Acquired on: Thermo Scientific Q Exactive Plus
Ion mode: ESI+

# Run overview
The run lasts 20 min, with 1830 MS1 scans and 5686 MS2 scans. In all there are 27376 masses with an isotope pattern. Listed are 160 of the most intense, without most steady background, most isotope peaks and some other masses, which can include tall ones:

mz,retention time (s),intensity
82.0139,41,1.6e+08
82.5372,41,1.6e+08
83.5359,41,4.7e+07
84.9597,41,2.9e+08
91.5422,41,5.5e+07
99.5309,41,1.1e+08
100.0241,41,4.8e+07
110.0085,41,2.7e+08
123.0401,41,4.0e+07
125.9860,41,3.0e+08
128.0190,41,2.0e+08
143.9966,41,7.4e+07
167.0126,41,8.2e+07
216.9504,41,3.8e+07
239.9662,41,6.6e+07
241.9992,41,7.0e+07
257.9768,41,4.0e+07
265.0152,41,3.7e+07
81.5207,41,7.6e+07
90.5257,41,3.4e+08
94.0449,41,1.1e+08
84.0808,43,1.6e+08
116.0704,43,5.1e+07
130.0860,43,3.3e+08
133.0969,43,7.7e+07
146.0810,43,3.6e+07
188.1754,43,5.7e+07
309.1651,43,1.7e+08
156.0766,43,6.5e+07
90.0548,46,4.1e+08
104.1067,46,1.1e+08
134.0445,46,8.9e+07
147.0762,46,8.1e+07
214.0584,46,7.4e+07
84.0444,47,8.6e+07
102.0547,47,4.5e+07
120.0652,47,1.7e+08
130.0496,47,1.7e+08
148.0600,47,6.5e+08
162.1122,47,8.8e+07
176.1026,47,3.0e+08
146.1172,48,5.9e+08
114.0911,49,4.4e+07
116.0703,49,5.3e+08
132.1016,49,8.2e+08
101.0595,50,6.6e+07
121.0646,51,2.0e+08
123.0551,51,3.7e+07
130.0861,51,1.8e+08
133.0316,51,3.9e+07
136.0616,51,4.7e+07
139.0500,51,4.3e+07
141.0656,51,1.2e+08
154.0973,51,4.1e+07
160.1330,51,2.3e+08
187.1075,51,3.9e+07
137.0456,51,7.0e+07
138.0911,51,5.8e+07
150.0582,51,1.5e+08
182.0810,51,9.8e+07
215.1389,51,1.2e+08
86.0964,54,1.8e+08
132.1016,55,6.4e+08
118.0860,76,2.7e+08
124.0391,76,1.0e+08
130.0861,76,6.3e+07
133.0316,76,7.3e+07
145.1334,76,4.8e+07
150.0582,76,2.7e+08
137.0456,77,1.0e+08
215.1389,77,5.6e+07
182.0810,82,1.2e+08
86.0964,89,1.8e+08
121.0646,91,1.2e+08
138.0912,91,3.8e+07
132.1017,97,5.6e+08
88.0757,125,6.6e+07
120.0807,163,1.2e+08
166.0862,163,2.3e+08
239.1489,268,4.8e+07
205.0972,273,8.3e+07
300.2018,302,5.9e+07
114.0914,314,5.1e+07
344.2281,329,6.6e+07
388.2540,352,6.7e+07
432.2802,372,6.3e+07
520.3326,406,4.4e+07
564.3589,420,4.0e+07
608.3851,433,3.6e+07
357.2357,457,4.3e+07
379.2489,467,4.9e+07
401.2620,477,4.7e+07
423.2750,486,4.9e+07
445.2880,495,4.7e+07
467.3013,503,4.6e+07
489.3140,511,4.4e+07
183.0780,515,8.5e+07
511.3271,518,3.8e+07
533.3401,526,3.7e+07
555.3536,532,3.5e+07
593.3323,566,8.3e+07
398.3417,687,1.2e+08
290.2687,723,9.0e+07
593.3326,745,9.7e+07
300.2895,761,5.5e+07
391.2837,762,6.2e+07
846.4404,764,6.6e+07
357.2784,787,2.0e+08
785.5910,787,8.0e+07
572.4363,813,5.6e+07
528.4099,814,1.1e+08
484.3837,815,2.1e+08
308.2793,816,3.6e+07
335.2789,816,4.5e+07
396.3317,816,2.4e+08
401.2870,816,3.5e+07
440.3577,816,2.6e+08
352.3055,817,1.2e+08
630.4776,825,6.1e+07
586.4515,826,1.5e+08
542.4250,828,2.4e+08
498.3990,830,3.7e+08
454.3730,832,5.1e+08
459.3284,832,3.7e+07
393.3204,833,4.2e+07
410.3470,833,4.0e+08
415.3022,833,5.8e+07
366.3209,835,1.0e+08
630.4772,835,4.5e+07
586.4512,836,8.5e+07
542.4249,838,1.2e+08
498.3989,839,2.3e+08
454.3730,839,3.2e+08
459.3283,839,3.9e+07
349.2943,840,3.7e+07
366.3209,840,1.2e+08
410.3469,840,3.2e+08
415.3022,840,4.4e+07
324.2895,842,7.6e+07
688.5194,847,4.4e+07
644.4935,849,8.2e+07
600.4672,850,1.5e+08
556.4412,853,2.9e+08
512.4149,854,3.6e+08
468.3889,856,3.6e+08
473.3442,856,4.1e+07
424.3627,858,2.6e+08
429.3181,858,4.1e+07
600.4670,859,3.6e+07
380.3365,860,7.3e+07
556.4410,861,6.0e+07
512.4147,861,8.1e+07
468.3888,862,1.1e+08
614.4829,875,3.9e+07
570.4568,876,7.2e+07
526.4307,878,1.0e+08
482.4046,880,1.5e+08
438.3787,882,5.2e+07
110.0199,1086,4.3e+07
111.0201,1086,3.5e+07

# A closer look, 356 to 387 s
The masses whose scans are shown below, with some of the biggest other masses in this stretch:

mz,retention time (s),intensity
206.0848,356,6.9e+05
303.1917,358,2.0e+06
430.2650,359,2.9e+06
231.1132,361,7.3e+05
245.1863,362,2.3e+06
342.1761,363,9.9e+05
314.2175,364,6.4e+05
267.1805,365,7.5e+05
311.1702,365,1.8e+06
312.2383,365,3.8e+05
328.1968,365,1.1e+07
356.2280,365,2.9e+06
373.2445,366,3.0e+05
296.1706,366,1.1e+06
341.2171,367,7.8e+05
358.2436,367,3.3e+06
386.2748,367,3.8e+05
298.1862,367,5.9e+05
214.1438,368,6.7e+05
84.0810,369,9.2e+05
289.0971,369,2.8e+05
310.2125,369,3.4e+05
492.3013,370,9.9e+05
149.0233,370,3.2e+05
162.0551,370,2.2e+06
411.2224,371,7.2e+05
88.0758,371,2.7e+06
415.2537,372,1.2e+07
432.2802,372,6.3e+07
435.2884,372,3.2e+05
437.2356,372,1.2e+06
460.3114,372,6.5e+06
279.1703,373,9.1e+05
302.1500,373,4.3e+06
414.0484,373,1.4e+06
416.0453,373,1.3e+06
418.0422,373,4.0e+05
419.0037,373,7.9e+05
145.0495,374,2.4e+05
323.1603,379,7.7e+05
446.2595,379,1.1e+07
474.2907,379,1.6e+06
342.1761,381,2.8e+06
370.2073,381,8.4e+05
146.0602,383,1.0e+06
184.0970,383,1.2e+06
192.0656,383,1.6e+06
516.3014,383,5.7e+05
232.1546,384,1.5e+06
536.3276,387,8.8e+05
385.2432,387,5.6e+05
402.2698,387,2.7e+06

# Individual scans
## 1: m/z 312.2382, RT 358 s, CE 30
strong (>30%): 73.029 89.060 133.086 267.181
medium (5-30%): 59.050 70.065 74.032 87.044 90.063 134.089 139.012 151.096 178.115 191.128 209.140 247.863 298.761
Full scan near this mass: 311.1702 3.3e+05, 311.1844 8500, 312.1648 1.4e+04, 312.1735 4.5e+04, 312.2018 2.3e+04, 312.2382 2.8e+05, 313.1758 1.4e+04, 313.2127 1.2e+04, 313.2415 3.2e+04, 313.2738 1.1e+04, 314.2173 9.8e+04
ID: Tentative composition C14H34NO6+.
Annotated peaks:
- 267.181 C12H27O6+
- 151.096 C6H15O4+
- 89.060 C4H9O2+
- 87.044 C4H7O2+
- 73.029 C3H5O2+
- 59.050 C3H7O+

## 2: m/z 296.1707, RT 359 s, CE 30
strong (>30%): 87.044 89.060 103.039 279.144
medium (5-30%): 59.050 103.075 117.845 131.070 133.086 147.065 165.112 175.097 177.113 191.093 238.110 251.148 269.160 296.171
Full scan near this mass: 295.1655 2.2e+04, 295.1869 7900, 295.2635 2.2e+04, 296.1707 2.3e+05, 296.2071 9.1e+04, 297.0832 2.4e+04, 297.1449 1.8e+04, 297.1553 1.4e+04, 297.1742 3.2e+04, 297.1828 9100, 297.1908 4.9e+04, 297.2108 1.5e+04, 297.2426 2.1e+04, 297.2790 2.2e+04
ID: [M+NH4]+ of C12H22O7; best candidate, uncertain: 1,4,7,10,13,16-hexaoxacyclooctadecan-2-one, O=C1COCCOCCOCCOCCOCCO1.
Candidates for C12H22O7 [M+NH4]+, with the chance of each:
- 0.65 1,4,7,10,13,16-hexaoxacyclooctadecan-2-one, O=C1COCCOCCOCCOCCOCCO1
- 0.35 something else
Annotated peaks:
- 296.171 C12H26NO7+ (precursor)
- 279.144 C12H23O7+
- 269.160 C11H25O7+
- 251.148 C11H23O6+
- 177.113 C8H17O4+
- 175.097 C8H15O4+
- 165.112 C7H17O4+
- 147.065 C6H11O4+
- 131.070 C6H11O3+
- 103.075 C5H11O2+
- 103.039 C4H7O3+
- 89.060 C4H9O2+
- 87.044 C4H7O2+
- 59.050 C3H7O+

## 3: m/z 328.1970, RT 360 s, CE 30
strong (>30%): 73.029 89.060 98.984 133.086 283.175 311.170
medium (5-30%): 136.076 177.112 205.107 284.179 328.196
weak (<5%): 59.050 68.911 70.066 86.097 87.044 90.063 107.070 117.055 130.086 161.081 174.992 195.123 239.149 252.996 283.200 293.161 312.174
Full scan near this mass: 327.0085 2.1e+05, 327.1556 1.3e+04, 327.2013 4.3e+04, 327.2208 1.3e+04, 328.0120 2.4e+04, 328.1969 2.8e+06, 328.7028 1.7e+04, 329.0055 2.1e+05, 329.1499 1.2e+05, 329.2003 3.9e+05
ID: [M+NH4]+ of C13H26O8; best candidate, uncertain: O=COCCOCCOCCOCCOCCOCCO.
Candidates for C13H26O8 [M+NH4]+, with the chance of each:
- 0.55 O=COCCOCCOCCOCCOCCOCCO
- 0.45 something else
Annotated peaks:
- 328.196 C13H30NO8+ (precursor)
- 311.170 C13H27O8+
- 283.175 C12H27O7+
- 195.123 C8H19O5+
- 177.112 C8H17O4+
- 117.055 C5H9O3+
- 89.060 C4H9O2+
- 73.029 C3H5O2+

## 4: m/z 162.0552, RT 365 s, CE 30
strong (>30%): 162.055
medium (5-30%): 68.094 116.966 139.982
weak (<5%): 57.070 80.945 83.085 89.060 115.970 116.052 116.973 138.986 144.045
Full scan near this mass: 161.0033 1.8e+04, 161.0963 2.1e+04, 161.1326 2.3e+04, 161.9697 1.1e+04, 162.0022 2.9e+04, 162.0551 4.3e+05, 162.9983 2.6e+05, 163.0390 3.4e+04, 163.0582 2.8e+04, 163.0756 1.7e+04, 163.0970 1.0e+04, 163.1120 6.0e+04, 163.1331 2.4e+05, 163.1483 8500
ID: Tentative composition C9H8NO2+. This ion alone may not settle the call.

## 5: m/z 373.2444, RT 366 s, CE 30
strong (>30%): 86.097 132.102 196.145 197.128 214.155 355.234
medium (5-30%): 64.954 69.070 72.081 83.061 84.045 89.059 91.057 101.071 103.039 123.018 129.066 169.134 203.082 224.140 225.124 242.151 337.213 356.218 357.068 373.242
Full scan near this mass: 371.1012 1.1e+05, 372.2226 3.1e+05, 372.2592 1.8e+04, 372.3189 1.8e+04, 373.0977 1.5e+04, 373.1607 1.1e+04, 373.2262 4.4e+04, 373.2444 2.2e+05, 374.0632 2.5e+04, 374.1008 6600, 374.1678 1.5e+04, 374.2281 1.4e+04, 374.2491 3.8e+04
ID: Likely formula C17H32N4O5 ([M+H]+, ion C17H33N4O5+).
Candidates for C17H32N4O5 [M+H]+, with the chance of each:
- 0.08 Gln-Ile-Leu, CCC(C)C(NC(=O)C(N)CCC(N)=O)C(=O)NC(CC(C)C)C(=O)O
- 0.05 Gln-Leu-Ile, CCC(C)C(NC(=O)C(CC(C)C)NC(=O)C(N)CCC(N)=O)C(=O)O
- 0.05 Gln-Leu-Leu, CC(C)CC(NC(=O)C(CC(C)C)NC(=O)C(N)CCC(N)=O)C(=O)O
- 0.82 something else
Annotated peaks:
- 373.242 C17H33N4O5+ (precursor)
- 356.218 C17H30N3O5+
- 355.234 C17H31N4O4+
- 242.151 C11H20N3O3+
- 225.124 C11H17N2O3+
- 224.140 C11H18N3O2+
- 214.155 C10H20N3O2+
- 203.082 C11H11N2O2+
- 197.128 C10H17N2O2+
- 196.145 C10H18N3O+
- 169.134 C9H17N2O+
- 132.102 C6H14NO2+
- 129.066 C5H9N2O2+
- 103.039 C4H7O3+
- 101.071 C4H9N2O+
- 86.097 C5H12N+
- 84.045 C4H6NO+
- 83.061 C4H7N2+
- 72.081 C4H10N+
- 69.070 C5H9+

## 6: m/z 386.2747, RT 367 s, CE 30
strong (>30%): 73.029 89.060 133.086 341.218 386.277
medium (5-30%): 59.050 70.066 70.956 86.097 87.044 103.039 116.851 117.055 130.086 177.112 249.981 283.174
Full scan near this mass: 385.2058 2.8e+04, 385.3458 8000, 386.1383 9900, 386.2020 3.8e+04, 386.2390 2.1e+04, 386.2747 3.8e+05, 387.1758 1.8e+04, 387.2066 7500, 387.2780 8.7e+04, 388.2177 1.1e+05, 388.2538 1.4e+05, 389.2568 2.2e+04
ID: Tentative composition C17H40NO8+. This spectrum alone may not be enough to confirm it.
Annotated peaks:
- 386.277 C17H40NO8+ (precursor)
- 341.218 C15H33O8+
- 283.174 C12H27O7+
- 177.112 C8H17O4+
- 117.055 C5H9O3+
- 103.039 C4H7O3+
- 89.060 C4H9O2+
- 87.044 C4H7O2+
- 73.029 C3H5O2+
- 59.050 C3H7O+

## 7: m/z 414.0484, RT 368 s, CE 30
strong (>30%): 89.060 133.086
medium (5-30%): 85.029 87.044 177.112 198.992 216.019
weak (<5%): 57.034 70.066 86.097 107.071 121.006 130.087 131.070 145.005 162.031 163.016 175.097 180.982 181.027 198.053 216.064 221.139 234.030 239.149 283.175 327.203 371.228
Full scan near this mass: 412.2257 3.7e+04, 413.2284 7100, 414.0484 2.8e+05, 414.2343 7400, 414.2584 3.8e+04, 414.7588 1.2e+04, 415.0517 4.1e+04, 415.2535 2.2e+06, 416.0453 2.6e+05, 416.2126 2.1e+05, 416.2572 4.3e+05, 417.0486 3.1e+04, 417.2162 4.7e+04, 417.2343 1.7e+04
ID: Likely formula C12H19Cl3O8 ([M+NH4]+, ion C12H23Cl3NO8+). This ion alone may not settle the call.
Annotated peaks:
- 216.019 C6H12Cl2NO3+
- 198.992 C6H9Cl2O3+
- 177.112 C8H17O4+
- 89.060 C4H9O2+
- 87.044 C4H7O2+
- 85.029 C4H5O2+

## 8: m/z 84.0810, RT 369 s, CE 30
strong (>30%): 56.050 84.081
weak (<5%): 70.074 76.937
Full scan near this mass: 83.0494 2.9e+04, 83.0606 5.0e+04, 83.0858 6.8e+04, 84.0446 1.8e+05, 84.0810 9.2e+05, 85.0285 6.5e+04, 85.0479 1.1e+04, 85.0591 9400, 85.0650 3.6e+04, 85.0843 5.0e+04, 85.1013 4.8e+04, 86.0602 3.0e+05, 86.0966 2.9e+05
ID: Ion formula C5H10N+; adduct and structure open.
Candidates for C5H9N [M+H]+, with the chance of each:
- 0.33 Pentanenitrile, CCCCC#N
- 0.05 2-Methylbutyronitrile, CCC(C)C#N
- 0.62 something else
Annotated peaks:
- 84.081 C5H10N+ (precursor)
- 56.050 C3H6N+

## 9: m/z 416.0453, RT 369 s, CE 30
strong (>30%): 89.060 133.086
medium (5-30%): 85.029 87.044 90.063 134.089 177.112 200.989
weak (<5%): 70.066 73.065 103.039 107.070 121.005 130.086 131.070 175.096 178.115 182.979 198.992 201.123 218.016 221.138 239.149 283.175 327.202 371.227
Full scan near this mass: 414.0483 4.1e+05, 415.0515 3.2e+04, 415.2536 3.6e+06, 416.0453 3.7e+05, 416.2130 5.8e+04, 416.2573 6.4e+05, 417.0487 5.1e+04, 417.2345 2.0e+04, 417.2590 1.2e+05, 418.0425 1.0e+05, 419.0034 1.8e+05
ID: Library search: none. Ranked ion formulas (unconfirmed): C15H19BrN3O6+ 0.17. By mass alone: 89.060 C4H9O2+, 87.044 C4H7O2+, 85.029 C4H5O2+. The spectrum may be mixed.

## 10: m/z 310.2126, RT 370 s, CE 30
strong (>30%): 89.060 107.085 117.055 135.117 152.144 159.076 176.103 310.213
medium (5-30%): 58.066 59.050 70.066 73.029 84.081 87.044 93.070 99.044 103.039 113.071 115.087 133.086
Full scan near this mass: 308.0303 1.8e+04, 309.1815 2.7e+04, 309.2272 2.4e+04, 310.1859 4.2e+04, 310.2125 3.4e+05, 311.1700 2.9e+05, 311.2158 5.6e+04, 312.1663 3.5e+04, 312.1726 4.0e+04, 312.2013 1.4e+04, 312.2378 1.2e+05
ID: Tentative composition C16H28N3O3+.
Annotated peaks:
- 310.213 C16H28N3O3+ (precursor)
- 176.103 C6H14N3O3+
- 159.076 C6H11N2O3+
- 152.144 C10H18N+
- 135.117 C10H15+
- 117.055 C5H9O3+
- 115.087 C5H11N2O+
- 113.071 C5H9N2O+
- 107.085 C8H11+
- 103.039 C4H7O3+
- 99.044 C5H7O2+
- 93.070 C7H9+
- 87.044 C4H7O2+
- 84.081 C5H10N+
- 73.029 C3H5O2+
- 70.066 C4H8N+
- 59.050 C3H7O+
- 58.066 C3H8N+

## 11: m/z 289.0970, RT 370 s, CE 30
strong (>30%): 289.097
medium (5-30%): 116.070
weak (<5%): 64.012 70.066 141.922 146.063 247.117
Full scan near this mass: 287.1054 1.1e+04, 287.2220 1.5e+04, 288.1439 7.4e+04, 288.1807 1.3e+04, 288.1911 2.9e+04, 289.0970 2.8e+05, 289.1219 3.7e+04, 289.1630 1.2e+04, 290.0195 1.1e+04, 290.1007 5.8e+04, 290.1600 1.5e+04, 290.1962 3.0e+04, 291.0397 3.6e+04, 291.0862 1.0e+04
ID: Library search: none. Ranked ion formulas (unconfirmed): C18H13N2O2+ 0.22. By mass alone: 116.070 C5H10NO2+, 70.066 C4H8N+.

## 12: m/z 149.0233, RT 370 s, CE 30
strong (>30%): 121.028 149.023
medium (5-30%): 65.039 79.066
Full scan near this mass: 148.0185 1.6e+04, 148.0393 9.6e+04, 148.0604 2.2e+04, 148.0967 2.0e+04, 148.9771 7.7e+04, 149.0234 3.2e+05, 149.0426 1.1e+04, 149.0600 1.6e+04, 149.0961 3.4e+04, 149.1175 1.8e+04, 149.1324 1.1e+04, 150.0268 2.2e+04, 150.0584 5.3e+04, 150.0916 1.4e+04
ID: Ion formula C8H5O3+; adduct and structure open. May be an in-source fragment.
Annotated peaks:
- 149.023 C8H5O3+ (precursor)
- 121.028 C7H5O2+
- 65.039 C5H5+

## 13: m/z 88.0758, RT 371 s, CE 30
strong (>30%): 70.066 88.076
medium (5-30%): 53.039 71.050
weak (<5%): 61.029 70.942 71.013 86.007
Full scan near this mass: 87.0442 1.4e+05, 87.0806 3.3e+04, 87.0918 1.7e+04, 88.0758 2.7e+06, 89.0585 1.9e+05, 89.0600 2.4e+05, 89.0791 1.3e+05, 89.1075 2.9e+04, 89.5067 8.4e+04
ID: Likely formula C4H9NO ([M+H]+, ion C4H10NO+).
Candidates for C4H9NO [M+H]+, with the chance of each:
- 0.07 3-iminobutan-2-ol, CC(=N)C(C)O
- 0.07 4-iminobutan-2-ol, CC(O)CC=N
- 0.05 4-iminobutan-1-ol, N=CCCCO
- 0.81 something else
Annotated peaks:
- 88.076 C4H10NO+ (precursor)
- 71.050 C4H7O+
- 70.066 C4H8N+
- 53.039 C4H5+

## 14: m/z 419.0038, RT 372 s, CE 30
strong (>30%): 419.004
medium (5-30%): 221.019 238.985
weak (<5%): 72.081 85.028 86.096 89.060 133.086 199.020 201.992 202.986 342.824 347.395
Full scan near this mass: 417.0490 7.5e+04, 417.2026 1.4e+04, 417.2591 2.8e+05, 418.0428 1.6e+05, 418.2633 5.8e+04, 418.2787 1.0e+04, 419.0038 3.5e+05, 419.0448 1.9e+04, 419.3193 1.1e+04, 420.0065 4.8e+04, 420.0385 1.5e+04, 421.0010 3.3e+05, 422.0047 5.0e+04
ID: Comes out with scan 7, and the two masses fit one molecule, C12H19Cl3O8, as [M+NH4]+ there and [M+Na]+ here. Without that clue: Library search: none. Ranked ion formulas (unconfirmed): C13H13N2O10P2+ 0.17; C15H13Cl2N2O8+ 0.12. By mass alone: 89.060 C4H9O2+, 86.096 C5H12N+, 85.028 C4H5O2+, 72.081 C4H10N+.

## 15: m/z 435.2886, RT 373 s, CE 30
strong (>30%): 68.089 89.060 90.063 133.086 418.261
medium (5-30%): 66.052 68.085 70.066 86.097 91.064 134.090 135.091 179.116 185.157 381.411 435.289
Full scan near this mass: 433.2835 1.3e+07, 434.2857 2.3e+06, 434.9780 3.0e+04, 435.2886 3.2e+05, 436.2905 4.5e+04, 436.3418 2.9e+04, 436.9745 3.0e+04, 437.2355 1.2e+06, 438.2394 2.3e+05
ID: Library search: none. No formula scored well. By mass alone: 135.091 C8H11N2+, 89.060 C4H9O2+, 86.097 C5H12N+, 70.066 C4H8N+.

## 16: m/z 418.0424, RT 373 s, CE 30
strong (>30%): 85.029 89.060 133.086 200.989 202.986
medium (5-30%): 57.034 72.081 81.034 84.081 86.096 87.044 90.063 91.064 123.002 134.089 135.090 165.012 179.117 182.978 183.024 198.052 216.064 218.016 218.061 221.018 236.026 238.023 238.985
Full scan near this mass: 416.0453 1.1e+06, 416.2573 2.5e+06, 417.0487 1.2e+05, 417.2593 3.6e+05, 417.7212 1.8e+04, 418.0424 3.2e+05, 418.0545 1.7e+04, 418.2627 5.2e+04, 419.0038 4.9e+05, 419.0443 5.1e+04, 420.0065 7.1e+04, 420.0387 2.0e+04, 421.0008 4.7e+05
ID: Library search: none. No formula scored well. By mass alone: 89.060 C4H9O2+, 87.044 C4H7O2+, 86.096 C5H12N+, 85.029 C4H5O2+, 84.081 C5H10N+, 81.034 C5H5O+, 72.081 C4H10N+, 57.034 C3H5O+.

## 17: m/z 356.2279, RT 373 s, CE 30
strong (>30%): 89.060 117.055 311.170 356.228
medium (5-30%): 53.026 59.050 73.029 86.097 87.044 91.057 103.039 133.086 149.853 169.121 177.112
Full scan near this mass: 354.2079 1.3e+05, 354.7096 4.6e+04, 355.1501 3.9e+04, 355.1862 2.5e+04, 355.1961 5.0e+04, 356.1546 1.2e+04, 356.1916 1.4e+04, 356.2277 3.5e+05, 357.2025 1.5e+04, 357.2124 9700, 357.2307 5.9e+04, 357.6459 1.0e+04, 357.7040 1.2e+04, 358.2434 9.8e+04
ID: Tentative composition C15H34NO8+.
Annotated peaks:
- 356.228 C15H34NO8+ (precursor)
- 311.170 C13H27O8+
- 177.112 C8H17O4+
- 117.055 C5H9O3+
- 103.039 C4H7O3+
- 89.060 C4H9O2+
- 87.044 C4H7O2+
- 73.029 C3H5O2+
- 59.050 C3H7O+

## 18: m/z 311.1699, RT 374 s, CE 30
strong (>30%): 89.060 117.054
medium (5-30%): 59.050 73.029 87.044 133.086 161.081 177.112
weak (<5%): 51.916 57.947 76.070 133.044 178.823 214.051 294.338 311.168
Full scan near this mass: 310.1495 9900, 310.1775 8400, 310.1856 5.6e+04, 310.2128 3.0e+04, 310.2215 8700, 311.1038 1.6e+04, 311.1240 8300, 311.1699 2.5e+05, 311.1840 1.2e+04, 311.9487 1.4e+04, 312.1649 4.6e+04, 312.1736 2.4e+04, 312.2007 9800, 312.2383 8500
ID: This mass peaks at the same time as that of scan 3, and the two masses fit one molecule, C13H26O8, as [M+NH4]+ there and [M+H]+ here. The ion is then C13H27O8+.
Annotated peaks:
- 311.168 C13H27O8+ (precursor)
- 177.112 C8H17O4+
- 161.081 C7H13O4+
- 117.054 C5H9O3+
- 89.060 C4H9O2+
- 87.044 C4H7O2+
- 73.029 C3H5O2+
- 59.050 C3H7O+

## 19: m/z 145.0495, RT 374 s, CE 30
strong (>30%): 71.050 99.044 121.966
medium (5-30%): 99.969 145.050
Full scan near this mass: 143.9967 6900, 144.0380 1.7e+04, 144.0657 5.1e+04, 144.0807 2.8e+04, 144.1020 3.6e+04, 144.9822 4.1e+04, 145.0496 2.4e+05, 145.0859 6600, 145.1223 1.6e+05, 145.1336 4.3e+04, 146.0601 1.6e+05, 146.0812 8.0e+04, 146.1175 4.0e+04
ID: Ion formula C6H9O4+; adduct and structure open.
Annotated peaks:
- 145.050 C6H9O4+ (precursor)
- 99.044 C5H7O2+
- 71.050 C4H7O+

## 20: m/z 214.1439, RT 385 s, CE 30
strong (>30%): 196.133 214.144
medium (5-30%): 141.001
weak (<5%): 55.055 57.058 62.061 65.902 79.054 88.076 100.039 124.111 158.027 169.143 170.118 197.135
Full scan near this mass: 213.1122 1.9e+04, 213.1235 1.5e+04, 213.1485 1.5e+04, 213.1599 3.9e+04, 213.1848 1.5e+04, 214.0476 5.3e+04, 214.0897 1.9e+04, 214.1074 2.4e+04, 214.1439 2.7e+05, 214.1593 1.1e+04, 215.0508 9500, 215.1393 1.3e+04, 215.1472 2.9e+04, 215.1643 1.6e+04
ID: Ion formula C11H20NO3+; adduct and structure open.
Annotated peaks:
- 214.144 C11H20NO3+ (precursor)
- 196.133 C11H18NO2+
- 170.118 C9H16NO2+
- 124.111 C8H14N+
- 100.039 C4H6NO2+
- 88.076 C4H10NO+
- 62.061 C2H8NO+
- 55.055 C4H7+

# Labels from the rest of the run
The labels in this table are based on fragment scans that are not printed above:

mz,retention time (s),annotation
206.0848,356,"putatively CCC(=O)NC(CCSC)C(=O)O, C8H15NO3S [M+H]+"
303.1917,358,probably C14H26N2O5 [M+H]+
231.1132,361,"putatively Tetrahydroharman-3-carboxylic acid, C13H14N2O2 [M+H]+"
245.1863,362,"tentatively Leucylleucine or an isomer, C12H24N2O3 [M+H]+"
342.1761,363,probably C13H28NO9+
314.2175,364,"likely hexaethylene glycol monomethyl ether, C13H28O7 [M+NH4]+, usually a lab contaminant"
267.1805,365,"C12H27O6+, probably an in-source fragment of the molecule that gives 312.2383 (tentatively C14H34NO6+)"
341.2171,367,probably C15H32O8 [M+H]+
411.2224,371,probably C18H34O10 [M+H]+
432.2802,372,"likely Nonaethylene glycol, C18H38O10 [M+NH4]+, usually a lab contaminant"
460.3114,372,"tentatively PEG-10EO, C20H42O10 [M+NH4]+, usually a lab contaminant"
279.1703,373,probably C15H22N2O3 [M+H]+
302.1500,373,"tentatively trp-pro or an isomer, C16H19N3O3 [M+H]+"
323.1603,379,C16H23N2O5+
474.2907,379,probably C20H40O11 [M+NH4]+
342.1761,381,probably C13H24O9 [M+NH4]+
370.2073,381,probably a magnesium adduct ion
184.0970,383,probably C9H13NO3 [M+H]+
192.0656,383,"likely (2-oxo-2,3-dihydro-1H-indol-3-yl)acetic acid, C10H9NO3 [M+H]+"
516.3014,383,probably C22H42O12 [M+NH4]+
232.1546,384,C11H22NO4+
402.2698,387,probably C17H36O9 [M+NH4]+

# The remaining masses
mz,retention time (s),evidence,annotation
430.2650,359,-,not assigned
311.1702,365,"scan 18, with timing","probably [M+H]+ of the molecule that gives 328.1968 (tentatively O=COCCOCCOCCOCCOCCOCCO), usually a lab contaminant"
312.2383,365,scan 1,tentatively C14H34NO6+
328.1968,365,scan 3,"tentatively O=COCCOCCOCCOCCOCCOCCO, C13H26O8 [M+NH4]+, usually a lab contaminant"
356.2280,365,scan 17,tentatively C15H34NO8+
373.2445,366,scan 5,probably C17H32N4O5 [M+H]+
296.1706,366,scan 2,"tentatively 1,4,7,10,13,16-hexaoxacyclooctadecan-2-one, C12H22O7 [M+NH4]+, usually a lab contaminant"
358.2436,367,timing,probably [M+NH4]+ of the molecule that gives 341.2171 (C15H32O8)
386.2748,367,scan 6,tentatively C17H40NO8+
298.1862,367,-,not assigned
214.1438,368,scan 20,C11H20NO3+
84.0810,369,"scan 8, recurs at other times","C5H10N+ (perhaps background, or a peak's tail)"
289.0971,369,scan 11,not assigned
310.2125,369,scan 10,tentatively C16H28N3O3+
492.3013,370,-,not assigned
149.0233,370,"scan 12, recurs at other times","C8H5O3+ (perhaps background, or a peak's tail)"
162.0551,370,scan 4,tentatively C9H8NO2+
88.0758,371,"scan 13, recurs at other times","probably C4H9NO [M+H]+ (perhaps background, or a peak's tail)"
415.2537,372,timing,"probably [M+H]+ of the molecule that gives 432.2802 (likely Nonaethylene glycol), usually a lab contaminant"
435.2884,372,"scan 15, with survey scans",probably an isotope peak of 432.2802
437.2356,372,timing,"probably [M+Na]+ of the molecule that gives 432.2802 (likely Nonaethylene glycol), usually a lab contaminant"
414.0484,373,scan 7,probably C12H19Cl3O8 [M+NH4]+
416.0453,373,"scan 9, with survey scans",probably an isotope peak of 414.0484
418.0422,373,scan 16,not assigned
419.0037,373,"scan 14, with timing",probably [M+Na]+ of the molecule that gives 414.0484 (C12H19Cl3O8)
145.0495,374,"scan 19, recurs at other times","C6H9O4+ (perhaps background, or a peak's tail)"
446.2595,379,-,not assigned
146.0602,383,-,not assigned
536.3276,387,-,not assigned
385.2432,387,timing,probably [M+H]+ of the molecule that gives 402.2698 (C17H36O9)

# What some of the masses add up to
- At 365 s, 2 masses probably come from one molecule, tentatively O=COCCOCCOCCOCCOCCOCCO (C13H26O8), usually a lab contaminant: 328.1968 [M+NH4]+ and 311.1702 [M+H]+.
- At 367 s, 2 masses probably come from one molecule, C15H32O8: 341.2171 [M+H]+ and 358.2436 [M+NH4]+.
- At 372 s, 3 masses probably come from one molecule, likely Nonaethylene glycol (C18H38O10), usually a lab contaminant: 432.2802 [M+NH4]+, 415.2537 [M+H]+ and 437.2356 [M+Na]+.
- At 373 s, 2 masses probably come from one molecule, C12H19Cl3O8: 414.0484 [M+NH4]+ and 419.0037 [M+Na]+.
- At 387 s, 2 masses probably come from one molecule, C17H36O9: 402.2698 [M+NH4]+ and 385.2432 [M+H]+.